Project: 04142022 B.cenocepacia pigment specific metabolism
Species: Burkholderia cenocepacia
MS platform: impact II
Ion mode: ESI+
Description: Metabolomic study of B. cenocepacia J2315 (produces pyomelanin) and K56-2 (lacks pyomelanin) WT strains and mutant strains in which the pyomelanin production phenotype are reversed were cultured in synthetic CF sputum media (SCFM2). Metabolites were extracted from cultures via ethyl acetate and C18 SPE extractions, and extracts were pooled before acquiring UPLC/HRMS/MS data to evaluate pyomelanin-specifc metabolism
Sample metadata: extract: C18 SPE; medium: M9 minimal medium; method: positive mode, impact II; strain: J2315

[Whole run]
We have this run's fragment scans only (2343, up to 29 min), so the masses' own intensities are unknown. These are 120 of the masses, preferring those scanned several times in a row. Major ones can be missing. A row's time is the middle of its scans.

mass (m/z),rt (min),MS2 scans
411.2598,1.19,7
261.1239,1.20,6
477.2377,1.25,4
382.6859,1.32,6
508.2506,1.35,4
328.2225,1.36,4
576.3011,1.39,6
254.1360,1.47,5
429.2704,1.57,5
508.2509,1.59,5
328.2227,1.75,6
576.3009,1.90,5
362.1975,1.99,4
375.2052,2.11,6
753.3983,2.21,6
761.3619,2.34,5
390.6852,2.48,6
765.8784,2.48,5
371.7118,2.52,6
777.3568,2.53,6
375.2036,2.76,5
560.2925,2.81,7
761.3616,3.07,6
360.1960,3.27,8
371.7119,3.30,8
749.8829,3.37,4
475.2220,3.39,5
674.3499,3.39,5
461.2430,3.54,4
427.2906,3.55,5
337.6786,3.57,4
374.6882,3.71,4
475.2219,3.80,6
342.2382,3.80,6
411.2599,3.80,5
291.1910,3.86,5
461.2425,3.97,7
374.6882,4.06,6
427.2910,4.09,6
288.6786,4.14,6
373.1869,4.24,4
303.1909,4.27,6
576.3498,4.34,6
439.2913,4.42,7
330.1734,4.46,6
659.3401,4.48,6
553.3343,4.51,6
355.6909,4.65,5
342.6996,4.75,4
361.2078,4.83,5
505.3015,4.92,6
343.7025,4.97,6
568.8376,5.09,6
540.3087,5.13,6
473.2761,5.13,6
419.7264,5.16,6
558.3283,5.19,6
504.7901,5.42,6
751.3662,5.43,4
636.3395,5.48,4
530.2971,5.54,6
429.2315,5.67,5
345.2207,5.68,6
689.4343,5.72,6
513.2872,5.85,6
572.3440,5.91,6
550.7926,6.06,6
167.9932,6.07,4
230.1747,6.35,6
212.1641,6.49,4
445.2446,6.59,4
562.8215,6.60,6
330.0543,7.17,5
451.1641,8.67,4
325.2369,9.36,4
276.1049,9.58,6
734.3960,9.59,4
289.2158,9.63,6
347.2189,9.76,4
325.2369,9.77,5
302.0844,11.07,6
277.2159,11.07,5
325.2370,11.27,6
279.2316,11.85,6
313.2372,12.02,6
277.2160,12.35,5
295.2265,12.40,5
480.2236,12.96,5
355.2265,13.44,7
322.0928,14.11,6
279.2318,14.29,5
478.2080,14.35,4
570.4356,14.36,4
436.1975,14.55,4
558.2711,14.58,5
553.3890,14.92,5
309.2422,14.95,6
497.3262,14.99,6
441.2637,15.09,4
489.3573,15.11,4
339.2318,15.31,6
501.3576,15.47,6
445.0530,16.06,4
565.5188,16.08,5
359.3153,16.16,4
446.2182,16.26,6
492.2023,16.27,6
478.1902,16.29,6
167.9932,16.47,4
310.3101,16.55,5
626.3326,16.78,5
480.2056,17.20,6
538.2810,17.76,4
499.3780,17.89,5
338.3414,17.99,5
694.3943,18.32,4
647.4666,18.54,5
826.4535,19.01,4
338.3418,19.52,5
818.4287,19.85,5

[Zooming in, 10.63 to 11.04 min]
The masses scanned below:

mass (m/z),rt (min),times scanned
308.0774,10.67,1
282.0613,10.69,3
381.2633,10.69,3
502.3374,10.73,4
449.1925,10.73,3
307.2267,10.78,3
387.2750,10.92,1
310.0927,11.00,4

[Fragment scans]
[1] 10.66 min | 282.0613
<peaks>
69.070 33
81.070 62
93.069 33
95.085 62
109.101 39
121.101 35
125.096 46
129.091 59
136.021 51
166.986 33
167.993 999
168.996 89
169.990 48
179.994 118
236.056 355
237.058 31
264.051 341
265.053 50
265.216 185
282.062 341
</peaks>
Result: Likely formula C13H15NO2S2 ([M+H]+, ion C13H16NO2S2+). Likely class: Benzothiazoles.
Peaks:
- 81.070: C6H9+
- 95.085: C7H11+
- 125.096: C8H13O+
- 129.091: C7H13O2+
- 136.021: C7H6NS+
- 167.993: C7H6NS2+
- 179.994: C8H6NS2+
- 236.056: C12H14NS2+ (CH2O2 lost)
- 264.051: C13H14NOS2+ (H2O lost)
- 282.062: C13H16NO2S2+ precursor

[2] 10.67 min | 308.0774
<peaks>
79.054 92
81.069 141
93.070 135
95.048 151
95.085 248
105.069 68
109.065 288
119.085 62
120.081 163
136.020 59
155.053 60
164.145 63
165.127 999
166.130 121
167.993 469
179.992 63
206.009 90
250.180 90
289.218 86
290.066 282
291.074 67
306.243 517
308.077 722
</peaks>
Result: Best ion formula, uncertain: C15H18NO2S2+.
Peaks:
- 79.054: C6H7+
- 81.069: C6H9+
- 93.070: C7H9+
- 95.048: C6H7O+
- 95.085: C7H11+
- 105.069: C8H9+
- 109.065: C7H9O+
- 119.085: C9H11+
- 120.081: C8H10N+
- 136.020: C7H6NS+
- 167.993: C7H6NS2+
- 179.992: C8H6NS2+
- 206.009: C10H8NS2+
- 290.066: C15H16NOS2+ (H2O lost)
- 308.077: C15H18NO2S2+ precursor

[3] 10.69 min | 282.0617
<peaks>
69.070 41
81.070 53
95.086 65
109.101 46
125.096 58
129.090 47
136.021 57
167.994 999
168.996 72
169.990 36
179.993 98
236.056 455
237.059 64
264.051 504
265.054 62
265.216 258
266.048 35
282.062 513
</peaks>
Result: Likely formula C13H15NO2S2 ([M+H]+, ion C13H16NO2S2+).
Peaks:
- 69.070: C5H9+
- 81.070: C6H9+
- 95.086: C7H11+
- 109.101: C8H13+
- 125.096: C8H13O+
- 129.090: C7H13O2+
- 136.021: C7H6NS+
- 167.994: C7H6NS2+
- 179.993: C8H6NS2+
- 236.056: C12H14NS2+ (CH2O2 lost)
- 264.051: C13H14NOS2+ (H2O lost)
- 282.062: C13H16NO2S2+ precursor

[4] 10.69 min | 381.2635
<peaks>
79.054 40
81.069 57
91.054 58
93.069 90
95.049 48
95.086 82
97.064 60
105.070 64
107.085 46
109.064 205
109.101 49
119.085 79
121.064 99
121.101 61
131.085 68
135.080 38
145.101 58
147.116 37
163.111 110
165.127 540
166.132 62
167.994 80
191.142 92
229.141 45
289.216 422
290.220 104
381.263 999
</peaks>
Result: Ion formula C22H37O5+; adduct and structure open.
Peaks:
- 79.054: C6H7+
- 81.069: C6H9+
- 91.054: C7H7+
- 93.069: C7H9+
- 95.049: C6H7O+
- 95.086: C7H11+
- 97.064: C6H9O+
- 105.070: C8H9+
- 107.085: C8H11+
- 109.064: C7H9O+
- 109.101: C8H13+
- 119.085: C9H11+
- 121.064: C8H9O+
- 121.101: C9H13+
- 131.085: C10H11+
- 135.080: C9H11O+
- 145.101: C11H13+
- 147.116: C11H15+
- 163.111: C11H15O+
- 165.127: C11H17O+
- 191.142: C13H19O+
- 289.216: C19H29O2+ (C3H8O3 lost)
- 381.263: C22H37O5+ precursor

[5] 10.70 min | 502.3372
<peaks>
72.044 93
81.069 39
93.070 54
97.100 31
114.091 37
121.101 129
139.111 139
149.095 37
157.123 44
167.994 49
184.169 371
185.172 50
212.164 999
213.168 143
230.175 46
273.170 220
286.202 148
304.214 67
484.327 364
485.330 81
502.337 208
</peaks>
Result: Best ion formula, uncertain: C26H48NO8+.
Peaks:
- 72.044: C3H6NO+
- 93.070: C7H9+
- 121.101: C9H13+
- 139.111: C9H15O+
- 184.169: C11H22NO+
- 212.164: C12H22NO2+
- 230.175: C12H24NO3+
- 273.170: C14H25O5+
- 484.327: C26H46NO7+ (H2O lost)
- 502.337: C26H48NO8+ precursor

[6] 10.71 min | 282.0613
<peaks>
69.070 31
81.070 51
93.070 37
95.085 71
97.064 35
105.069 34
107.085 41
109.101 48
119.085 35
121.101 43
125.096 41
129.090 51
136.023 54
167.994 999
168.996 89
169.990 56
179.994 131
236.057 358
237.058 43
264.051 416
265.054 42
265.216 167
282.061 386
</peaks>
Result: Likely formula C13H15NO2S2 ([M+H]+, ion C13H16NO2S2+). Likely class: Benzothiazoles.
Peaks:
- 81.070: C6H9+
- 95.085: C7H11+
- 107.085: C8H11+
- 109.101: C8H13+
- 121.101: C9H13+
- 125.096: C8H13O+
- 129.090: C7H13O2+
- 167.994: C7H6NS2+
- 179.994: C8H6NS2+
- 264.051: C13H14NOS2+ (H2O lost)
- 282.061: C13H16NO2S2+ precursor

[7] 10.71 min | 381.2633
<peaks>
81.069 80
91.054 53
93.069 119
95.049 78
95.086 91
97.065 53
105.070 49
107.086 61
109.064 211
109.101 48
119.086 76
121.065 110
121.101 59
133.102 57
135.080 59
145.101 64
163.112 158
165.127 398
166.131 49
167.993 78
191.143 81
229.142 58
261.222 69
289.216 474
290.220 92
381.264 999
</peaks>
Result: Ion formula C22H37O5+; adduct and structure open.
Peaks:
- 81.069: C6H9+
- 91.054: C7H7+
- 93.069: C7H9+
- 95.049: C6H7O+
- 95.086: C7H11+
- 97.065: C6H9O+
- 105.070: C8H9+
- 107.086: C8H11+
- 109.064: C7H9O+
- 109.101: C8H13+
- 119.086: C9H11+
- 121.065: C8H9O+
- 121.101: C9H13+
- 135.080: C9H11O+
- 145.101: C11H13+
- 163.112: C11H15O+
- 165.127: C11H17O+
- 191.143: C13H19O+
- 229.142: C12H21O4+
- 261.222: C18H29O+
- 289.216: C19H29O2+ (C3H8O3 lost)
- 381.264: C22H37O5+ precursor

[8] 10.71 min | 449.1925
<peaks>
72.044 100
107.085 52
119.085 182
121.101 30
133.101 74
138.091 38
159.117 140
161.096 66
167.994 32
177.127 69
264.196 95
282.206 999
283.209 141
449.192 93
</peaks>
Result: Formula candidates: C23H33N2O3S2+ 0.53. The first would be C23H32N2O3S2 as [M+H]+. Under C23H33N2O3S2+: assigned product ions: 282.206 C16H28NO3+, 264.196 C16H26NO2+, 177.127 C12H17O+, 161.096 C11H13O+, 159.117 C12H15+, 133.101 C10H13+, 119.085 C9H11+, 107.085 C8H11+, 72.044 C3H6NO+.

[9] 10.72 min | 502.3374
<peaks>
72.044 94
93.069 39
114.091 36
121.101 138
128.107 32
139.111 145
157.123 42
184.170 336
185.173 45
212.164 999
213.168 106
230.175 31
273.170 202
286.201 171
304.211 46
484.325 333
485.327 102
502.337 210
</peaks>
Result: Best ion formula, uncertain: C26H48NO8+.
Peaks:
- 72.044: C3H6NO+
- 121.101: C9H13+
- 139.111: C9H15O+
- 157.123: C9H17O2+
- 184.170: C11H22NO+
- 212.164: C12H22NO2+
- 273.170: C14H25O5+
- 286.201: C15H28NO4+
- 304.211: C15H30NO5+
- 484.325: C26H46NO7+ (H2O lost)
- 502.337: C26H48NO8+ precursor

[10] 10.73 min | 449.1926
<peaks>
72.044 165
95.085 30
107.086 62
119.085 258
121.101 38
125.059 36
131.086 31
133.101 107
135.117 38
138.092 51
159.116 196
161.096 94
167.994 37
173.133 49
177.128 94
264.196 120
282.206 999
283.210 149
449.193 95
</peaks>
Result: Fragments with one fitting formula: 159.116 C12H15+, 138.092 C8H12NO+, 133.101 C10H13+, 119.085 C9H11+, 107.086 C8H11+, 72.044 C3H6NO+.

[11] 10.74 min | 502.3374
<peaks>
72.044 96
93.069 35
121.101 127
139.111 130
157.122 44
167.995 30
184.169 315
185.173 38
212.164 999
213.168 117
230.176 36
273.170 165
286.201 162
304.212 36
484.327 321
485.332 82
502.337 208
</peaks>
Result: Best ion formula, uncertain: C26H48NO8+.
Peaks:
- 72.044: C3H6NO+
- 121.101: C9H13+
- 139.111: C9H15O+
- 157.122: C9H17O2+
- 184.169: C11H22NO+
- 212.164: C12H22NO2+
- 273.170: C14H25O5+
- 286.201: C15H28NO4+
- 484.327: C26H46NO7+ (H2O lost)
- 502.337: C26H48NO8+ precursor

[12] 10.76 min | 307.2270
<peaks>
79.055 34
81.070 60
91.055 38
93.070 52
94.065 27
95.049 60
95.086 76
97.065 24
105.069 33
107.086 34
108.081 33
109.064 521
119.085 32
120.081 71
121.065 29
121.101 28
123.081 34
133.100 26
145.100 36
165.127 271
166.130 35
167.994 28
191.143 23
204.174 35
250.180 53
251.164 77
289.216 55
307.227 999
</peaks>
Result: Formula only (level 4): ion C19H31O3+; adduct uncertain.
Peaks:
- 79.055: C6H7+
- 81.070: C6H9+
- 91.055: C7H7+
- 93.070: C7H9+
- 95.049: C6H7O+
- 95.086: C7H11+
- 97.065: C6H9O+
- 105.069: C8H9+
- 107.086: C8H11+
- 109.064: C7H9O+
- 119.085: C9H11+
- 121.065: C8H9O+
- 121.101: C9H13+
- 133.100: C10H13+
- 145.100: C11H13+
- 165.127: C11H17O+
- 191.143: C13H19O+
- 251.164: C15H23O3+ (C4H8 lost)
- 289.216: C19H29O2+ (H2O lost)
- 307.227: C19H31O3+ precursor

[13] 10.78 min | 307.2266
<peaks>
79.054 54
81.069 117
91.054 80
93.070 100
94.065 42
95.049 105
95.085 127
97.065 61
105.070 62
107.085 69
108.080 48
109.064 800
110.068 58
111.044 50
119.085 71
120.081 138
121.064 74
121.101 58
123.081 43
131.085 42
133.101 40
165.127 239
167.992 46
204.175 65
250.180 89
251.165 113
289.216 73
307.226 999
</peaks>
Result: Precursor ion composition C19H31O3+; no structure assigned.
Peaks:
- 79.054: C6H7+
- 81.069: C6H9+
- 91.054: C7H7+
- 93.070: C7H9+
- 95.049: C6H7O+
- 95.085: C7H11+
- 97.065: C6H9O+
- 105.070: C8H9+
- 107.085: C8H11+
- 109.064: C7H9O+
- 111.044: C6H7O2+
- 119.085: C9H11+
- 121.064: C8H9O+
- 121.101: C9H13+
- 123.081: C8H11O+
- 131.085: C10H11+
- 133.101: C10H13+
- 165.127: C11H17O+
- 289.216: C19H29O2+ (H2O lost)
- 307.226: C19H31O3+ precursor

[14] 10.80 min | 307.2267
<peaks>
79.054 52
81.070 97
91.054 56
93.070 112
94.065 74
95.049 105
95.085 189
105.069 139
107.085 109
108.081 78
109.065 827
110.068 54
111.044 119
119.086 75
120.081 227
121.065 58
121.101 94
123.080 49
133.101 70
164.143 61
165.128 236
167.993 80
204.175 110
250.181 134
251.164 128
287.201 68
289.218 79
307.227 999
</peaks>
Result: Precursor ion composition C19H31O3+; no structure assigned.
Peaks:
- 79.054: C6H7+
- 81.070: C6H9+
- 91.054: C7H7+
- 93.070: C7H9+
- 95.049: C6H7O+
- 95.085: C7H11+
- 105.069: C8H9+
- 107.085: C8H11+
- 109.065: C7H9O+
- 111.044: C6H7O2+
- 119.086: C9H11+
- 121.065: C8H9O+
- 121.101: C9H13+
- 123.080: C8H11O+
- 133.101: C10H13+
- 165.128: C11H17O+
- 251.164: C15H23O3+ (C4H8 lost)
- 307.227: C19H31O3+ precursor

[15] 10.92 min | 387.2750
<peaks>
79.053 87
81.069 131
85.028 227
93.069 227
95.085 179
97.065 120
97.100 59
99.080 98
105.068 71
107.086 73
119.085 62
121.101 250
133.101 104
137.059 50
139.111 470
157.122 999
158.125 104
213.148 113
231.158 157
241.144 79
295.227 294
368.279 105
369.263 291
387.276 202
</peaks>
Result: Formula candidates: C21H39O6+ 0.75; C22H35N4O2+ 0.25. The first would be C21H38O6 as [M+H]+. Under C21H39O6+: assigned product ions: 369.263 C21H37O5+, 295.227 C18H31O3+, 231.158 C12H23O4+, 213.148 C12H21O3+, 157.122 C9H17O2+, 139.111 C9H15O+, 137.059 C8H9O2+, 133.101 C10H13+, 121.101 C9H13+, 119.085 C9H11+, 107.086 C8H11+, 99.080 C6H11O+, 97.100 C7H13+, 97.065 C6H9O+, 95.085 C7H11+, 93.069 C7H9+, 85.028 C4H5O2+, 81.069 C6H9+, 79.053 C6H7+. Losses from the precursor: H2O to 369.263.

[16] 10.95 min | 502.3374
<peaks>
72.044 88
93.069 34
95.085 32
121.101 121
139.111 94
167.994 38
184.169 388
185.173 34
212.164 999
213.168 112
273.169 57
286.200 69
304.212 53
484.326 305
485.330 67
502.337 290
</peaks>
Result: Best ion formula, uncertain: C26H48NO8+.
Peaks:
- 72.044: C3H6NO+
- 121.101: C9H13+
- 139.111: C9H15O+
- 184.169: C11H22NO+
- 212.164: C12H22NO2+
- 273.169: C14H25O5+
- 286.200: C15H28NO4+
- 304.212: C15H30NO5+
- 484.326: C26H46NO7+ (H2O lost)
- 502.337: C26H48NO8+ precursor

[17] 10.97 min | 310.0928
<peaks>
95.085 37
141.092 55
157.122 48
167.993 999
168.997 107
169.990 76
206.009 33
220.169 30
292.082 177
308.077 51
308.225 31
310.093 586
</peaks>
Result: Formula candidates: C15H20NO2S2+ 0.35. Losses from the precursor: H2O to 292.082.

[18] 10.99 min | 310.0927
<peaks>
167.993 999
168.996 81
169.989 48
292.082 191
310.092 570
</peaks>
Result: Formula candidates: C14H16NO7+ 0.63; C15H20NO2S2+ 0.29. Losses from the precursor: H2O to 292.082.

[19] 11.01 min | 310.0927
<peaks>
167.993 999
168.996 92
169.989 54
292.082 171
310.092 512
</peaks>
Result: Formula candidates: C15H20NO2S2+ 0.28. Losses from the precursor: H2O to 292.082.

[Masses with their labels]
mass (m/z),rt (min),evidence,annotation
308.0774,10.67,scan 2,tentatively C15H18NO2S2+
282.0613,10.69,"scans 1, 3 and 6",probably C13H15NO2S2 [M+H]+
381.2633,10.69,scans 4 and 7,C22H37O5+
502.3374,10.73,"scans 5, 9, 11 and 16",tentatively C26H48NO8+
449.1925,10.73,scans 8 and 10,unassigned
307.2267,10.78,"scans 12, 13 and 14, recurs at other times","C19H31O3+ (perhaps background, or a peak's tail)"
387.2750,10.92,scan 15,unassigned
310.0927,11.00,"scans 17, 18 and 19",unassigned